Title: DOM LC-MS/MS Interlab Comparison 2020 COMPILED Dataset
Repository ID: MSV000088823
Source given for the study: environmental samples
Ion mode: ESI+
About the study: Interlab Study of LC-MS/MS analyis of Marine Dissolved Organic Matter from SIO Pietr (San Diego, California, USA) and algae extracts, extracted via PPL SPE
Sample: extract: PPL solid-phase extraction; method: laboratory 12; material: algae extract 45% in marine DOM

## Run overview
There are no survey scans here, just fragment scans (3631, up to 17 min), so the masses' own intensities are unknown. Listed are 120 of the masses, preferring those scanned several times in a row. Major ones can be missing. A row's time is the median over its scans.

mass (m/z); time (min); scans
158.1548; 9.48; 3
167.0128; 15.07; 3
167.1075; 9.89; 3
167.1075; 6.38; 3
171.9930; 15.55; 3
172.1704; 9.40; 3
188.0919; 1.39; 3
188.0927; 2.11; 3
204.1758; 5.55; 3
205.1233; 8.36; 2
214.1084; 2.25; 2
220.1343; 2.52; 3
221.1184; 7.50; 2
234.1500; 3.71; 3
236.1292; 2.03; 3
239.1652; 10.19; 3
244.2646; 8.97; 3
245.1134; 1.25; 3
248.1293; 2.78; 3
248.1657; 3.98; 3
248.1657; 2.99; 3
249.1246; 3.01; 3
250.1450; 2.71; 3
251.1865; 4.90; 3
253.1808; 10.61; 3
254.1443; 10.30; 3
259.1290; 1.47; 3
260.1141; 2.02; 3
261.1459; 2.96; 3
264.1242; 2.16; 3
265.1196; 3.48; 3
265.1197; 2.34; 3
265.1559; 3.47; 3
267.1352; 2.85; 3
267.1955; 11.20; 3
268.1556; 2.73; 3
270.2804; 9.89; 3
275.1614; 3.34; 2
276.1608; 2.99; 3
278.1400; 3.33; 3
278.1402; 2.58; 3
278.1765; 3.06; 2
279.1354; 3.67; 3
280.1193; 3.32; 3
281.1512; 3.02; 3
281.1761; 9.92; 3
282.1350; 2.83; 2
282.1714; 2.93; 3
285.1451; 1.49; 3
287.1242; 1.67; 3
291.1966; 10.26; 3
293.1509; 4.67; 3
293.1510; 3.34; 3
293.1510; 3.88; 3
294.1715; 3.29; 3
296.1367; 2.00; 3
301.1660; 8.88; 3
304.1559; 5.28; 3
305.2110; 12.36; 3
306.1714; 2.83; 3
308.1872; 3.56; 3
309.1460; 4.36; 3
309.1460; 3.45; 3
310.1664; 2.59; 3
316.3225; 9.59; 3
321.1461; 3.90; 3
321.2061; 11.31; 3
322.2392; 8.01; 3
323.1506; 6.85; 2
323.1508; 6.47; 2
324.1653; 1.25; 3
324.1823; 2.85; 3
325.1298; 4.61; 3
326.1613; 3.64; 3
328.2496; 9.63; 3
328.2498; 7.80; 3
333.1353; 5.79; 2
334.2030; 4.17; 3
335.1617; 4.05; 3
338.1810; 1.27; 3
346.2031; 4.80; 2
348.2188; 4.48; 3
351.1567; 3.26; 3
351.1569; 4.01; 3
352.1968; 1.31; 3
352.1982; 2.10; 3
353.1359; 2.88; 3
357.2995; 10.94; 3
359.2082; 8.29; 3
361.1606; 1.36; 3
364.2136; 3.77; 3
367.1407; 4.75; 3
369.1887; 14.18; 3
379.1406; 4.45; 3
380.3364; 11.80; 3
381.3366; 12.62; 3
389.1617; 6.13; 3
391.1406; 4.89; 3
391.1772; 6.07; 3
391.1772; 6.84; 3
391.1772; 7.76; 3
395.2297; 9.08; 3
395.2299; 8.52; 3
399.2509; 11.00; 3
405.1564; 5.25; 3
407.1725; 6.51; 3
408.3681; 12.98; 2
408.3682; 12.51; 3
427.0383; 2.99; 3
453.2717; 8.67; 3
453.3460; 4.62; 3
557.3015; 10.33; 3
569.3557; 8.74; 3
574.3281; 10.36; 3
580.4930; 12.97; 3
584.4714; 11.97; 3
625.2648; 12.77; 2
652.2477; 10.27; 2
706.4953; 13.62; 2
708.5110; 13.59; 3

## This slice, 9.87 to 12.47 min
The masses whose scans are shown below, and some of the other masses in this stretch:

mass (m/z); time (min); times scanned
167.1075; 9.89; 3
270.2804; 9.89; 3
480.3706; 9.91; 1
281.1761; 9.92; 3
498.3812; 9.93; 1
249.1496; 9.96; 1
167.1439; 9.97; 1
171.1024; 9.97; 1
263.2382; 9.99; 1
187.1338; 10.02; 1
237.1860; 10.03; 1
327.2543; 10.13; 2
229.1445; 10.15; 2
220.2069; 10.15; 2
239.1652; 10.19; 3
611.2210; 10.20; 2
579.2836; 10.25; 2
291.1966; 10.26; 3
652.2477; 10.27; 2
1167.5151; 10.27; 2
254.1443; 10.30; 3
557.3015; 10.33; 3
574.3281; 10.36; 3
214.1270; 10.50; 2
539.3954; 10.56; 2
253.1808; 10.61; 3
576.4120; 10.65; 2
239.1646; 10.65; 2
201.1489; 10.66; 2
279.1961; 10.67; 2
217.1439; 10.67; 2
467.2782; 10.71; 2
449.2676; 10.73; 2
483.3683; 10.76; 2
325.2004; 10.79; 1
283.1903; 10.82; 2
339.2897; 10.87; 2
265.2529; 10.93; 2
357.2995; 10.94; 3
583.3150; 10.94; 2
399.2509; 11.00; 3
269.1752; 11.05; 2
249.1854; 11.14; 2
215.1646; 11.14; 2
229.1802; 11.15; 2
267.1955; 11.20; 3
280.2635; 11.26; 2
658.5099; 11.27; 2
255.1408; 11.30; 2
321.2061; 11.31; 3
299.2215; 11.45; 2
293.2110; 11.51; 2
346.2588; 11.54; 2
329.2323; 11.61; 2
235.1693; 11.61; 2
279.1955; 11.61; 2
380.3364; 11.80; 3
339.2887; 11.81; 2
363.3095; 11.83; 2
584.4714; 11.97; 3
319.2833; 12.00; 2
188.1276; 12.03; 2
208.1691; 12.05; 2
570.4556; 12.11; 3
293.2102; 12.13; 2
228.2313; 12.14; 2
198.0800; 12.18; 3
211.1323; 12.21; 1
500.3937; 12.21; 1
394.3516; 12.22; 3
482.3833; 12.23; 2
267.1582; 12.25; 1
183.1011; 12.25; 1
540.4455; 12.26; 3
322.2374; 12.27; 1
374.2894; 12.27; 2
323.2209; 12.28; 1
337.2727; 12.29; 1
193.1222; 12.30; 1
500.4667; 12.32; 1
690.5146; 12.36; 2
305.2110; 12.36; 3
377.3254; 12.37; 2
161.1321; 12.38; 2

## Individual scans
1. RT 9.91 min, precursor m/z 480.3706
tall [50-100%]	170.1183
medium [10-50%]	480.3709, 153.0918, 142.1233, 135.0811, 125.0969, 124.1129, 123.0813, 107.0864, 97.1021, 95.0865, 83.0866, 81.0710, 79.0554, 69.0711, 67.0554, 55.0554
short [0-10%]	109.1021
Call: Composition C28H50NO5+; not identified further. (p = 0.93).
Peak formulas, by exact mass:
  480.3709 C28H50NO5+ (precursor)
  170.1183 C9H16NO2+
  153.0918 C9H13O2+
  142.1233 C8H16NO+
  125.0969 C8H13O+
  124.1129 C8H14N+
  109.1021 C8H13+
  107.0864 C8H11+
  97.1021 C7H13+
  95.0865 C7H11+
  83.0866 C6H11+
  81.0710 C6H9+
  79.0554 C6H7+
  69.0711 C5H9+
  67.0554 C5H7+
  55.0554 C4H7+

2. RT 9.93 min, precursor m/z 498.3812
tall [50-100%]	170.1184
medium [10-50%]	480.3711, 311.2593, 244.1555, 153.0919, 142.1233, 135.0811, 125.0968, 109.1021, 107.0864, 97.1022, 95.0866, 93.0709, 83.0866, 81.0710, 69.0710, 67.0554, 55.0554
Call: Likely formula C28H51NO6 ([M+H]+, ion C28H52NO6+). (p = 0.99). Likely class: Glycerolipids.
Ranked candidates for C28H51NO6 [M+H]+:
  CCCCCCC=CCCCCCCCC(=O)OC(CO)COC(=O)CCCCCCCC(N)=O (in silico), p=0.09
  CCCCCCC=CCCCCCCCC(=O)OCC(O)COC(=O)CCCCCCCC(N)=O (in silico), p=0.04
  not listed, p=0.87
Peak formulas, by exact mass:
  480.3711 C28H50NO5+ loss of H2O
  311.2593 C19H35O3+ loss of C9H17NO3
  244.1555 C12H22NO4+
  170.1184 C9H16NO2+
  153.0919 C9H13O2+
  142.1233 C8H16NO+
  125.0968 C8H13O+
  109.1021 C8H13+
  107.0864 C8H11+
  97.1022 C7H13+
  95.0866 C7H11+
  93.0709 C7H9+
  83.0866 C6H11+
  81.0710 C6H9+
  69.0710 C5H9+
  67.0554 C5H7+
  55.0554 C4H7+

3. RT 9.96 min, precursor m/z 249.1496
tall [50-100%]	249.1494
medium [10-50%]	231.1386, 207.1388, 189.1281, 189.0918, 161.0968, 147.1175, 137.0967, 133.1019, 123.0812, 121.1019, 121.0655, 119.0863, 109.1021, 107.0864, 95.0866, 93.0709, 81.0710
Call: Level 3: related to the [M+H]+ ion of Walleminone, C=C1CC(O)C(O)C(C)C(=O)CC2C1CC2(C)C, with -H4 (-4.0313 Da). Likely C15H20O3, observed as [M+H]+. Treat the relationship as a lead only.
Peak formulas, by exact mass:
  249.1494 C15H21O3+ (precursor)
  231.1386 C15H19O2+ loss of H2O
  161.0968 C11H13O+ loss of C4H8O2
  147.1175 C11H15+ loss of C4H6O3
  137.0967 C9H13O+ loss of C6H8O2
  121.0655 C8H9O+ loss of C7H12O2
  119.0863 C9H11+ loss of C6H10O3
  109.1021 C8H13+ loss of C7H8O3
  107.0864 C8H11+ loss of C7H10O3
  95.0866 C7H11+ loss of C8H10O3
  93.0709 C7H9+ loss of C8H12O3
  81.0710 C6H9+ loss of C9H12O3

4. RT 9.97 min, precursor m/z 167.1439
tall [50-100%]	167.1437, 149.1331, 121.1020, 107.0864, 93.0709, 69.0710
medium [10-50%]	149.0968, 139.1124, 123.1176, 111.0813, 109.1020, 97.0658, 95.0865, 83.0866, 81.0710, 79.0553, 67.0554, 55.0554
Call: Composition C11H19O+; not identified further. (p = 1.00).
Peak formulas, by exact mass:
  167.1437 C11H19O+ (precursor)
  149.1331 C11H17+ loss of H2O
  139.1124 C9H15O+ loss of C2H4
  123.1176 C9H15+ loss of C2H4O
  111.0813 C7H11O+ loss of C4H8
  109.1020 C8H13+ loss of C3H6O
  107.0864 C8H11+ loss of C3H8O
  97.0658 C6H9O+ loss of C5H10
  95.0865 C7H11+ loss of C4H8O
  93.0709 C7H9+ loss of C4H10O
  83.0866 C6H11+ loss of C5H8O
  81.0710 C6H9+ loss of C5H10O
  79.0553 C6H7+ loss of C5H12O
  69.0710 C5H9+ loss of C6H10O
  67.0554 C5H7+ loss of C6H12O
  55.0554 C4H7+ loss of C7H12O

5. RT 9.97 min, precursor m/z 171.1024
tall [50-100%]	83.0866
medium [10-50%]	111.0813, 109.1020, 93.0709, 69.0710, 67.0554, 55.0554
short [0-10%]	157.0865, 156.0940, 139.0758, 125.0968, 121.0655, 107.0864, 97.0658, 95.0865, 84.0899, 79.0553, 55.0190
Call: Composition C9H15O3+; not identified further. (p = 1.00).
Peak formulas, by exact mass:
  125.0968 C8H13O+ loss of CH2O2
  121.0655 C8H9O+
  111.0813 C7H11O+ loss of C2H4O2
  109.1020 C8H13+ loss of CH2O3
  97.0658 C6H9O+ loss of C3H6O2
  95.0865 C7H11+ loss of C2H4O3
  93.0709 C7H9+ loss of C2H6O3
  83.0866 C6H11+ loss of C3H4O3
  79.0553 C6H7+ loss of C3H8O3
  69.0710 C5H9+ loss of C4H6O3
  67.0554 C5H7+ loss of C4H8O3
  55.0554 C4H7+ loss of C5H8O3
  55.0190 C3H3O+ loss of C6H12O2

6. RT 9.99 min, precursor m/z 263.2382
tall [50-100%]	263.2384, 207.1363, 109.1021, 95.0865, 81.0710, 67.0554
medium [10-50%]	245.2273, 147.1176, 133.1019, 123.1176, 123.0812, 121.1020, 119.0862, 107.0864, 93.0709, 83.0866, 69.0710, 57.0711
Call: Composition C18H31O+; not identified further. (p = 0.99).
Peak formulas, by exact mass:
  263.2384 C18H31O+ (precursor)
  245.2273 C18H29+ loss of H2O
  147.1176 C11H15+ loss of C7H16O
  123.1176 C9H15+ loss of C9H16O
  119.0862 C9H11+ loss of C9H20O
  109.1021 C8H13+ loss of C10H18O
  107.0864 C8H11+ loss of C10H20O
  95.0865 C7H11+ loss of C11H20O
  93.0709 C7H9+ loss of C11H22O
  83.0866 C6H11+ loss of C12H20O
  81.0710 C6H9+ loss of C12H22O
  69.0710 C5H9+ loss of C13H22O
  67.0554 C5H7+ loss of C13H24O
  57.0711 C4H9+

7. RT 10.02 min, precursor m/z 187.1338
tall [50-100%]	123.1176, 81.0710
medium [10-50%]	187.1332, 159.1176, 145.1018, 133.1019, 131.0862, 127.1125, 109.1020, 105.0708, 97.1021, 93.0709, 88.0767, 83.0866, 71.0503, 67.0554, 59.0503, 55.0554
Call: Likely formula C10H18O3 ([M+H]+, ion C10H19O3+). (p = 0.92).
Peak formulas, by exact mass:
  187.1332 C10H19O3+ (precursor)
  127.1125 C8H15O+ loss of C2H4O2
  123.1176 C9H15+ loss of CH2O2 + H2O
  109.1020 C8H13+ loss of C2H6O3
  105.0708 C8H9+
  97.1021 C7H13+ loss of C3H6O3
  93.0709 C7H9+
  83.0866 C6H11+ loss of C4H8O3
  81.0710 C6H9+ loss of C4H10O3
  71.0503 C4H7O+ loss of C6H12O2
  67.0554 C5H7+ loss of C5H12O3
  59.0503 C3H7O+ loss of C7H12O2
  55.0554 C4H7+ loss of C6H12O3

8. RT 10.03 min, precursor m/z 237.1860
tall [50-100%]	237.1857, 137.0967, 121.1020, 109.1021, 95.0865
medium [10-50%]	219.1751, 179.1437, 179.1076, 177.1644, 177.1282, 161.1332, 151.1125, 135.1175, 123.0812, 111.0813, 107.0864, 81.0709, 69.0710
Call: Composition C15H25O2+; not identified further. (p = 1.00).
Peak formulas, by exact mass:
  237.1857 C15H25O2+ (precursor)
  219.1751 C15H23O+ loss of H2O
  179.1437 C12H19O+ loss of C3H6O
  179.1076 C11H15O2+ loss of C4H10
  177.1644 C13H21+ loss of C2H4O2
  177.1282 C12H17O+ loss of C3H8O
  161.1332 C12H17+ loss of C3H8O2
  151.1125 C10H15O+ loss of C5H10O
  137.0967 C9H13O+ loss of C6H12O
  135.1175 C10H15+ loss of C5H10O2
  111.0813 C7H11O+ loss of C8H14O
  109.1021 C8H13+ loss of C7H12O2
  107.0864 C8H11+ loss of C7H14O2
  95.0865 C7H11+ loss of C8H14O2
  81.0709 C6H9+ loss of C9H16O2
  69.0710 C5H9+ loss of C10H16O2

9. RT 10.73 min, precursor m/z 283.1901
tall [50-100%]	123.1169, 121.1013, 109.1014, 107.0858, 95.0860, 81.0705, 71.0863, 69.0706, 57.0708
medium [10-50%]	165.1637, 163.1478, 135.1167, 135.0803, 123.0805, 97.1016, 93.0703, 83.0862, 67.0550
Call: Composition C16H27O4+; not identified further. (p = 1.00).
Peak formulas, by exact mass:
  135.1167 C10H15+ loss of C6H12O4
  123.1169 C9H15+ loss of C7H12O4
  109.1014 C8H13+ loss of C8H14O4
  107.0858 C8H11+ loss of C8H16O4
  97.1016 C7H13+ loss of C9H14O4
  95.0860 C7H11+ loss of C9H16O4
  93.0703 C7H9+ loss of C9H18O4
  83.0862 C6H11+
  81.0705 C6H9+
  71.0863 C5H11+
  69.0706 C5H9+
  67.0550 C5H7+
  57.0708 C4H9+

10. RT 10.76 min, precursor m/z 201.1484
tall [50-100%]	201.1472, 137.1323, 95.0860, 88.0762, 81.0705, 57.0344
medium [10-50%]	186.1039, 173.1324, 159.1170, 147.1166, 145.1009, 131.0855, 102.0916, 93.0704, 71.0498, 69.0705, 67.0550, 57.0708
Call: Likely formula C11H20O3 ([M+H]+, ion C11H21O3+). (p = 0.95).
Peak formulas, by exact mass:
  131.0855 C10H11+
  95.0860 C7H11+ loss of C4H10O3
  93.0704 C7H9+
  81.0705 C6H9+ loss of C5H12O3
  71.0498 C4H7O+ loss of C7H14O2
  69.0705 C5H9+ loss of C6H12O3
  67.0550 C5H7+ loss of C6H14O3
  57.0708 C4H9+ loss of C7H12O3
  57.0344 C3H5O+ loss of C8H16O2

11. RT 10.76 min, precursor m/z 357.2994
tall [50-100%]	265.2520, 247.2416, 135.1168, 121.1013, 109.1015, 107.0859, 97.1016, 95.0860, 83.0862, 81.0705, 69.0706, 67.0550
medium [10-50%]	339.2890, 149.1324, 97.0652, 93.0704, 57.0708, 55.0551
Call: Lipid MG 18:1 (C21H40O4, [M+H]+); chains and positions are not fixed. (p = 0.97).
Peak formulas, by exact mass:
  135.1168 C10H15+
  109.1015 C8H13+
  107.0859 C8H11+
  97.1016 C7H13+
  97.0652 C6H9O+
  95.0860 C7H11+
  93.0704 C7H9+
  83.0862 C6H11+
  81.0705 C6H9+
  69.0706 C5H9+
  67.0550 C5H7+
  57.0708 C4H9+
  55.0551 C4H7+

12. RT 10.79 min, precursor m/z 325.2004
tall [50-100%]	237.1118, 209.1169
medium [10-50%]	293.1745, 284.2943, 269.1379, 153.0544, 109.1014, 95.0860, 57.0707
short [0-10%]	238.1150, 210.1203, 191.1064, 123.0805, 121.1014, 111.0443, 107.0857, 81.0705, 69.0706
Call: Formula C14H21N5O3 ([M+NH4]+), rings plus double bonds: 7. No structure assigned.
Peak formulas, by exact mass:
  293.1745 C13H21N6O2+ loss of CH4O
  269.1379 C10H17N6O3+ loss of C4H8
  237.1118 C9H13N6O2+ loss of C5H12O
  209.1169 C10H15N3O2+•
  153.0544 C6H7N3O2+•
  111.0443 C6H7O2+
  109.1014 C8H13+
  107.0857 C8H11+
  95.0860 C7H11+
  81.0705 C6H9+
  69.0706 C5H9+
  57.0707 C4H9+

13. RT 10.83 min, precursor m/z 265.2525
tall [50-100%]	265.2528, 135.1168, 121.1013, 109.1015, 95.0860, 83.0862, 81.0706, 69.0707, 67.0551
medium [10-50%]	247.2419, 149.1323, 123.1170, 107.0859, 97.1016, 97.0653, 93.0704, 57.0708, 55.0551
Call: Composition C18H33O+; not identified further. (p = 1.00). Likely class: Fatty Acyls.
Peak formulas, by exact mass:
  265.2528 C18H33O+ (precursor)
  135.1168 C10H15+ loss of C8H18O
  123.1170 C9H15+ loss of C9H18O
  109.1015 C8H13+ loss of C10H20O
  107.0859 C8H11+ loss of C10H22O
  97.1016 C7H13+ loss of C11H20O
  97.0653 C6H9O+ loss of C12H24
  95.0860 C7H11+ loss of C11H22O
  93.0704 C7H9+ loss of C11H24O
  83.0862 C6H11+ loss of C12H22O
  81.0706 C6H9+ loss of C12H24O
  69.0707 C5H9+ loss of C13H24O
  67.0551 C5H7+ loss of C13H26O
  57.0708 C4H9+
  55.0551 C4H7+

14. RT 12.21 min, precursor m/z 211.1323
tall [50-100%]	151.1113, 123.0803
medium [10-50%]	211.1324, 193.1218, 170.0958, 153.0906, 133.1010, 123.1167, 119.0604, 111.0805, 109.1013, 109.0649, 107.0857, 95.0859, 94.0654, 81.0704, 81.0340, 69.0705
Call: Tentative composition C10H20NaO3+. This spectrum alone may not be enough to confirm it. (p = 0.73).
Peak formulas, by exact mass:
  211.1324 C10H20NaO3+ (precursor)
  193.1218 C10H18NaO2+ loss of H2O
  123.1167 C9H15+
  111.0805 C7H11O+
  109.1013 C8H13+
  109.0649 C7H9O+
  107.0857 C8H11+
  95.0859 C7H11+
  81.0704 C6H9+
  81.0340 C5H5O+
  69.0705 C5H9+ loss of C5H11NaO3

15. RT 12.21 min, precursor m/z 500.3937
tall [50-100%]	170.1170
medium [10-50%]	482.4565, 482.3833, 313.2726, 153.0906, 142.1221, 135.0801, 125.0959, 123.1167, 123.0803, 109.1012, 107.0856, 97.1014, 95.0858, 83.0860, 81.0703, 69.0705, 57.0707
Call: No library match. Formula: undetermined. Neutral losses: H2O to 482.3833. Low-mass fragments fit 109.1012 C8H13+, 107.0856 C8H11+, 97.1014 C7H13+, 95.0858 C7H11+, 83.0860 C6H11+, 81.0703 C6H9+, 69.0705 C5H9+, 57.0707 C4H9+.

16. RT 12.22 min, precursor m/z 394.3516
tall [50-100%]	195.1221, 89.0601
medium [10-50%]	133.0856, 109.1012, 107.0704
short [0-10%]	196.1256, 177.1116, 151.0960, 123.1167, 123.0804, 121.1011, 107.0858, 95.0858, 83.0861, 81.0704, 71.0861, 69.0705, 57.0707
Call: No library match. Formula: undetermined. Low-mass fragments fit 109.1012 C8H13+, 107.0704 C4H11O3+, 95.0858 C7H11+, 89.0601 C4H9O2+, 83.0861 C6H11+, 81.0704 C6H9+, 71.0861 C5H11+, 69.0705 C5H9+, 57.0707 C4H9+. Possible markers: 89.0601 (polyethylene glycol unit).

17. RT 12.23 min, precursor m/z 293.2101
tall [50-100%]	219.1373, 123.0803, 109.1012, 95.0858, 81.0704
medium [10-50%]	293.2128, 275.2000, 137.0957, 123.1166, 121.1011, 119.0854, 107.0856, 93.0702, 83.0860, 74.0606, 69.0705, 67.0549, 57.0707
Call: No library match. Formula: undetermined. Neutral losses: H2O to 275.2000. Low-mass fragments fit 109.1012 C8H13+, 107.0856 C8H11+, 95.0858 C7H11+, 93.0702 C7H9+, 83.0860 C6H11+, 81.0704 C6H9+, 74.0606 C3H8NO+, 69.0705 C5H9+, 67.0549 C5H7+, 57.0707 C4H9+.

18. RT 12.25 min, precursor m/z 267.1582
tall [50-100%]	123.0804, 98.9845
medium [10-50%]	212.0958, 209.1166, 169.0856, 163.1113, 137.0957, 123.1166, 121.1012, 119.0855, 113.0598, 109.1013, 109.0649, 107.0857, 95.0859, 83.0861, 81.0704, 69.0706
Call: Tentative composition C13H24NaO4+. This spectrum alone may not be enough to confirm it. (p = 0.60).
Ranked candidates for C13H24O4 [M+Na]+:
  Brassylic acid, O=C(O)CCCCCCCCCCCC(=O)O, p=0.19
  CC(C)C(O)C1(C)CCC(C(=O)O)C(C)(C)O1, p=0.03
  not listed, p=0.78
Peak formulas, by exact mass:
  209.1166 C10H18NaO3+ loss of C3H6O
  163.1113 C9H16NaO+ loss of C4H8O3
  123.1166 C9H15+ loss of C4H9NaO4
  119.0855 C9H11+
  113.0598 C6H9O2+ loss of C7H15NaO2
  109.1013 C8H13+ loss of C5H11NaO4
  109.0649 C7H9O+
  107.0857 C8H11+
  95.0859 C7H11+ loss of C6H13NaO4
  83.0861 C6H11+ loss of C7H13NaO4
  81.0704 C6H9+ loss of C7H15NaO4
  69.0706 C5H9+ loss of C8H15NaO4

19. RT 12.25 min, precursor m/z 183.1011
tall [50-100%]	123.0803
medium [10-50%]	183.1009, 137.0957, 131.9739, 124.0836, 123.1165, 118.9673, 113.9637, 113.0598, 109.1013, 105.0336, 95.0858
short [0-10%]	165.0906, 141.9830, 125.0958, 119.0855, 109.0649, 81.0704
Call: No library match. Formula: undetermined. Neutral losses: CH2O2 to 137.0957, C2H2O3 to 109.1013. Low-mass fragments fit 119.0855 C9H11+, 109.1013 C8H13+, 95.0858 C7H11+, 81.0704 C6H9+.

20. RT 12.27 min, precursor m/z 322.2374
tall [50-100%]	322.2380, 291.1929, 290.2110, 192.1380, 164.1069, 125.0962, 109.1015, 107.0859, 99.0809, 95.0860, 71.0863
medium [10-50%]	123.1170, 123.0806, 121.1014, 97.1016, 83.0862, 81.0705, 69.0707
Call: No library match. Formula: undetermined. Neutral losses: CH4O to 290.2110. Low-mass fragments fit 123.1170 C9H15+, 109.1015 C8H13+, 107.0859 C8H11+, 97.1016 C7H13+, 95.0860 C7H11+, 83.0862 C6H11+, 81.0705 C6H9+, 71.0863 C5H11+, 69.0707 C5H9+.

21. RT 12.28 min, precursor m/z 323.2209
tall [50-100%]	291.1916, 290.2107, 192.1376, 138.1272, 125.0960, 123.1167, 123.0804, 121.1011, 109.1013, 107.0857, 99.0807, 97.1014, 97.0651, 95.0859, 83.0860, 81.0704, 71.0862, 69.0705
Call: Tentative composition C19H31O4+. (p = 0.74).
Peak formulas, by exact mass:
  125.0960 C8H13O+ loss of C11H18O3
  123.1167 C9H15+
  109.1013 C8H13+
  107.0857 C8H11+
  99.0807 C6H11O+
  97.1014 C7H13+
  97.0651 C6H9O+
  95.0859 C7H11+
  83.0860 C6H11+
  81.0704 C6H9+
  71.0862 C5H11+
  69.0705 C5H9+

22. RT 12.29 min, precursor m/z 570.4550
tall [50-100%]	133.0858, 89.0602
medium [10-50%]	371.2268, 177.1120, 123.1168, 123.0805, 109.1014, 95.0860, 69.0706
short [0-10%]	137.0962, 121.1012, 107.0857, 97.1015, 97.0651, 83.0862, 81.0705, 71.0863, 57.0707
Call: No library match. Formula: undetermined. Low-mass fragments fit 123.1168 C9H15+, 109.1014 C8H13+, 107.0857 C8H11+, 97.1015 C7H13+, 95.0860 C7H11+, 89.0602 C4H9O2+, 83.0862 C6H11+, 81.0705 C6H9+, 71.0863 C5H11+, 69.0706 C5H9+, 57.0707 C4H9+. Possible markers: 89.0602 (polyethylene glycol unit).

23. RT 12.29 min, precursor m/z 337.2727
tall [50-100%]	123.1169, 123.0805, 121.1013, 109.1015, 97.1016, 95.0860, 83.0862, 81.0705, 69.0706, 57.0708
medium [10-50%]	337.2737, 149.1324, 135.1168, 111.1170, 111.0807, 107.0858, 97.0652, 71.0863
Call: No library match. Formula: undetermined. Low-mass fragments fit 123.1169 C9H15+, 111.1170 C8H15+, 109.1015 C8H13+, 107.0858 C8H11+, 97.1016 C7H13+, 97.0652 C6H9O+, 95.0860 C7H11+, 83.0862 C6H11+, 81.0705 C6H9+, 71.0863 C5H11+, 69.0706 C5H9+, 57.0708 C4H9+.

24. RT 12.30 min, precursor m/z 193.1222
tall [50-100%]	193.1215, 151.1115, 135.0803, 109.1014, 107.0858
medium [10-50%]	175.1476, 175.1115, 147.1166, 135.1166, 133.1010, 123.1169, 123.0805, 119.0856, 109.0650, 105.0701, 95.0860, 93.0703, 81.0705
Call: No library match. Formula: undetermined. Neutral losses: H2O to 175.1115, C2H2O to 151.1115, CH2O2 to 147.1166. Low-mass fragments fit 123.1169 C9H15+, 119.0856 C9H11+, 109.1014 C8H13+, 107.0858 C8H11+, 105.0701 C8H9+, 95.0860 C7H11+, 93.0703 C7H9+, 81.0705 C6H9+.

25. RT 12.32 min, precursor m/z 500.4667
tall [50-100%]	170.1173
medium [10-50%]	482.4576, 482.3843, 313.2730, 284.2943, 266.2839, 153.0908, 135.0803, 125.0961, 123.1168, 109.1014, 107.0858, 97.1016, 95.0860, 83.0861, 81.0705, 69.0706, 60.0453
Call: Tentative composition C30H62NO4+. A better scan would help confirm this. (p = 0.61).
Peak formulas, by exact mass:
  482.4576 C30H60NO3+ loss of H2O
  125.0961 C8H13O+
  123.1168 C9H15+
  109.1014 C8H13+
  107.0858 C8H11+
  97.1016 C7H13+
  95.0860 C7H11+
  83.0861 C6H11+
  81.0705 C6H9+
  69.0706 C5H9+
  60.0453 C2H6NO+

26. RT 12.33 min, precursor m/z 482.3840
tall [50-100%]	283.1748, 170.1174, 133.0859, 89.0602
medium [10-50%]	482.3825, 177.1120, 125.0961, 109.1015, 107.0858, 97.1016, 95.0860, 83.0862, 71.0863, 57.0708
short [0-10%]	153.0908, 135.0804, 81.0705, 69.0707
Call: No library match. Formula: undetermined. Low-mass fragments fit 109.1015 C8H13+, 107.0858 C8H11+, 97.1016 C7H13+, 95.0860 C7H11+, 89.0602 C4H9O2+, 83.0862 C6H11+, 81.0705 C6H9+, 71.0863 C5H11+, 69.0707 C5H9+, 57.0708 C4H9+. Possible markers: 89.0602 (polyethylene glycol unit).

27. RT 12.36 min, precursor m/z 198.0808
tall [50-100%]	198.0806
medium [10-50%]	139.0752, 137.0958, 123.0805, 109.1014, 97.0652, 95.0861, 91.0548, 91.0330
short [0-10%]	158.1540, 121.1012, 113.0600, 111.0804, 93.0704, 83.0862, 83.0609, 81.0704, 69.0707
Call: Tentative composition C7H12N5S+. Possibly formed in the source. (p = 0.86).
Peak formulas, by exact mass:
  198.0806 C7H12N5S+ (precursor)
  137.0958 C7H11N3+•
  91.0330 C2H7N2S+ loss of C5H5N3
  83.0609 C4H7N2+ loss of C3H5N3S

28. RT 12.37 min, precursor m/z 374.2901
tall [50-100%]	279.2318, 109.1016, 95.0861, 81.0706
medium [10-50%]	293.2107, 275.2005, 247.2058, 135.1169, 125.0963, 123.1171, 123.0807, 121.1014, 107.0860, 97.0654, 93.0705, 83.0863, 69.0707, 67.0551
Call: Best formula C20H39NO5 as [M+H]+; not identified further.
Peak formulas, by exact mass:
  135.1169 C10H15+
  125.0963 C8H13O+
  123.1171 C9H15+
  109.1016 C8H13+
  107.0860 C8H11+
  97.0654 C6H9O+
  95.0861 C7H11+
  93.0705 C7H9+
  83.0863 C6H11+
  81.0706 C6H9+
  69.0707 C5H9+
  67.0551 C5H7+

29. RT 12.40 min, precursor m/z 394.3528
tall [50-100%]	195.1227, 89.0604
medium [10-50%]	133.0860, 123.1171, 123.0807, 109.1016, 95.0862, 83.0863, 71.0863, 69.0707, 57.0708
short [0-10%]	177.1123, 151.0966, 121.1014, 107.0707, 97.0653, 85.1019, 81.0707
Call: Likely formula C21H44O5 ([M+NH4]+, ion C21H48NO5+). (p = 0.82). Likely class: Organooxygen compounds. A better scan would help confirm this.
Ranked candidates for C21H44O5 [M+NH4]+:
  2-[2-[2-(2-tridecoxyethoxy)ethoxy]ethoxy]ethanol, CCCCCCCCCCCCCOCCOCCOCCOCCO, p=0.10
  2-[2-[2-(2-tridecan-7-yloxyethoxy)ethoxy]ethoxy]ethanol, CCCCCCC(CCCCCC)OCCOCCOCCOCCO, p=0.05
  CCCCCCCCCCCC(C)OCCOCCOCCOCCO (in silico), p=0.04
  not listed, p=0.81
Peak formulas, by exact mass:
  151.0966 C6H15O4+
  123.1171 C9H15+
  109.1016 C8H13+
  107.0707 C4H11O3+
  97.0653 C6H9O+
  95.0862 C7H11+
  85.1019 C6H13+
  83.0863 C6H11+
  81.0707 C6H9+
  71.0863 C5H11+
  69.0707 C5H9+
  57.0708 C4H9+

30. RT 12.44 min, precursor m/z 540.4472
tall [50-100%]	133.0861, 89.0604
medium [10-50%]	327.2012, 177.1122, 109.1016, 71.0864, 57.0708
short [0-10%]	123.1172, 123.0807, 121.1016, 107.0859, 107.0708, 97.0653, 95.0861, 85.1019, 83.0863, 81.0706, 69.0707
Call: Tentatively CCCCCCCCCCCCCCOCCOCCOCCOCCOCCOCCOCCO or a related isomer (C28H58O8, [M+NH4]+). (p = 0.57). Likely class: Organooxygen compounds.
Peak formulas, by exact mass:
  123.1172 C9H15+
  109.1016 C8H13+
  97.0653 C6H9O+
  95.0861 C7H11+
  85.1019 C6H13+
  83.0863 C6H11+
  81.0706 C6H9+
  71.0864 C5H11+
  69.0707 C5H9+
  57.0708 C4H9+

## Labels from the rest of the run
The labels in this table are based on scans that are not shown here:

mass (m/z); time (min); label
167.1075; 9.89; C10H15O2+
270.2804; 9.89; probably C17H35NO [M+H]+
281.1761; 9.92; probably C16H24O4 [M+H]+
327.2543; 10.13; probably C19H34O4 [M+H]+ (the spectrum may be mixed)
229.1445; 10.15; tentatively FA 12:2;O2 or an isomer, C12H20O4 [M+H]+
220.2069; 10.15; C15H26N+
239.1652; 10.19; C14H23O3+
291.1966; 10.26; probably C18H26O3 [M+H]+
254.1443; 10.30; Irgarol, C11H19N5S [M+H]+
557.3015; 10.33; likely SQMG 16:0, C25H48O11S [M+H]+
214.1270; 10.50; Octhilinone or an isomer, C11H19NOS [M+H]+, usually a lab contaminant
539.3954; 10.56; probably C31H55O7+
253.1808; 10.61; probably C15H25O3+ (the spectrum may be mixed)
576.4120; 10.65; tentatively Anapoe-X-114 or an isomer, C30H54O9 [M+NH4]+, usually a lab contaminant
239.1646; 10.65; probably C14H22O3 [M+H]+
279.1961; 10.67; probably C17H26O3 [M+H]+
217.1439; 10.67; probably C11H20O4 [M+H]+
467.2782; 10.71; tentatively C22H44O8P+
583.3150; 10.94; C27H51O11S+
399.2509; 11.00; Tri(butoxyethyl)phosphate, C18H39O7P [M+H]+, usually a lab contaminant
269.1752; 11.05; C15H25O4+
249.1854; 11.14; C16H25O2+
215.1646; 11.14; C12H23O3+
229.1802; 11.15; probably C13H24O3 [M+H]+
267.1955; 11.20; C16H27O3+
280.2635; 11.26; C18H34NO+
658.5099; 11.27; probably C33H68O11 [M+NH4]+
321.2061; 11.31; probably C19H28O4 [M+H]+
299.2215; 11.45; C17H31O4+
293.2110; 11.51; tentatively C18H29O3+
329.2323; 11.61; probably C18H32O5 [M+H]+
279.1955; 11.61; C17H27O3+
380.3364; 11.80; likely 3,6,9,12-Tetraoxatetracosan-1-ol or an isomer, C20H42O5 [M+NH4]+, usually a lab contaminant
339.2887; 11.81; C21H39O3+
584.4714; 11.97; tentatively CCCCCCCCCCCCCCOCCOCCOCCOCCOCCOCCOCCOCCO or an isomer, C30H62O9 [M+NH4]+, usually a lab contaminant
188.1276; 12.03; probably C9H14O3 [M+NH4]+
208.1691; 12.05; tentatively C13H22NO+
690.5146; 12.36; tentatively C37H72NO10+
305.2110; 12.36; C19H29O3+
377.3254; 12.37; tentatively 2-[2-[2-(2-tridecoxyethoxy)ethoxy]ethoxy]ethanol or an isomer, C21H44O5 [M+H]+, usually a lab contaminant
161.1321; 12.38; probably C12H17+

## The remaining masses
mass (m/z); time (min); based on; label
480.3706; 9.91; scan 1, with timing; probably [M+H-H2O]+ of the molecule that gives 498.3812 (C28H51NO6)
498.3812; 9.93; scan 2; probably C28H51NO6 [M+H]+
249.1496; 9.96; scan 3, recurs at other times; probably C15H20O3 [M+H]+ (perhaps background, or a peak's tail)
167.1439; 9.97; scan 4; C11H19O+
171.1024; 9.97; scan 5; C9H15O3+
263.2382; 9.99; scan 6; C18H31O+
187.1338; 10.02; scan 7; probably C10H18O3 [M+H]+
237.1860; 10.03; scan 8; C15H25O2+
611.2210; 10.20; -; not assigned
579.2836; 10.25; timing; probably [M+Na]+ of the molecule that gives 557.3015 (likely SQMG 16:0)
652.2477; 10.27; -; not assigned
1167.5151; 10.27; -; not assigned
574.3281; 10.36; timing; probably [M+NH4]+ of the molecule that gives 557.3015 (likely SQMG 16:0)
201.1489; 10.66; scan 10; probably C11H20O3 [M+H]+
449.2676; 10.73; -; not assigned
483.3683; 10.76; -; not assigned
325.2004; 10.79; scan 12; probably C14H21N5O3 [M+NH4]+
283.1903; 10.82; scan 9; C16H27O4+
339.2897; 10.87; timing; probably [M+H-H2O]+ of the molecule that gives 357.2995 (MG 18:1)
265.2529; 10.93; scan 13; C18H33O+
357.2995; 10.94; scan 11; MG 18:1, C21H40O4 [M+H]+
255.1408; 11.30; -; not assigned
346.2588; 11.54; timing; probably [M+NH4]+ of the molecule that gives 329.2323 (C18H32O5)
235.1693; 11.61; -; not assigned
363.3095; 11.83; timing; probably [M+H]+ of the molecule that gives 380.3364 (likely 3,6,9,12-Tetraoxatetracosan-1-ol or an isomer), usually a lab contaminant
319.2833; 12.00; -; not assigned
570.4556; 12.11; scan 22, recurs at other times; not assigned (perhaps background, or a peak's tail)
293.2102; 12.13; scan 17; not assigned
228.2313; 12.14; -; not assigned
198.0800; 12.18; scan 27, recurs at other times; tentatively C7H12N5S+ (perhaps background, or a peak's tail)
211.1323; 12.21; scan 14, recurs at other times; tentatively C10H20NaO3+ (perhaps background, or a peak's tail)
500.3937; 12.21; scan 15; not assigned
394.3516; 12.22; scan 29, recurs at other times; probably C21H44O5 [M+NH4]+ (perhaps background, or a peak's tail)
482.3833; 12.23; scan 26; not assigned
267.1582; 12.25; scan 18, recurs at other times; tentatively C13H24NaO4+ (perhaps background, or a peak's tail)
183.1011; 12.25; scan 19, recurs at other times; not assigned (perhaps background, or a peak's tail)
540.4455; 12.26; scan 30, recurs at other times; tentatively CCCCCCCCCCCCCCOCCOCCOCCOCCOCCOCCOCCO or an isomer, C28H58O8 [M+NH4]+, usually a lab contaminant (perhaps background, or a peak's tail)
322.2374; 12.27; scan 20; not assigned
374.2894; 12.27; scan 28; probably C20H39NO5 [M+H]+
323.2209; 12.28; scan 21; tentatively C19H31O4+
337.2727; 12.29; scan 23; not assigned
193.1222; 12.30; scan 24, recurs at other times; not assigned (perhaps background, or a peak's tail)
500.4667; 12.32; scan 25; tentatively C30H62NO4+

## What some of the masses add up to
- At 9.93 min, 2 masses probably come from one molecule, C28H51NO6: 498.3812 [M+H]+ and 480.3706 [M+H-H2O]+.
- At 10.33 min, 3 masses probably come from one molecule, likely SQMG 16:0 (C25H48O11S): 557.3015 [M+H]+, 579.2836 [M+Na]+ and 574.3281 [M+NH4]+.
- At 10.94 min, 2 masses probably come from one molecule, MG 18:1 (C21H40O4): 357.2995 [M+H]+ and 339.2897 [M+H-H2O]+.
- At 11.61 min, 2 masses probably come from one molecule, C18H32O5: 329.2323 [M+H]+ and 346.2588 [M+NH4]+.
- At 11.80 min, 2 masses probably come from one molecule, likely 3,6,9,12-Tetraoxatetracosan-1-ol or an isomer (C20H42O5), usually a lab contaminant: 380.3364 [M+NH4]+ and 363.3095 [M+H]+.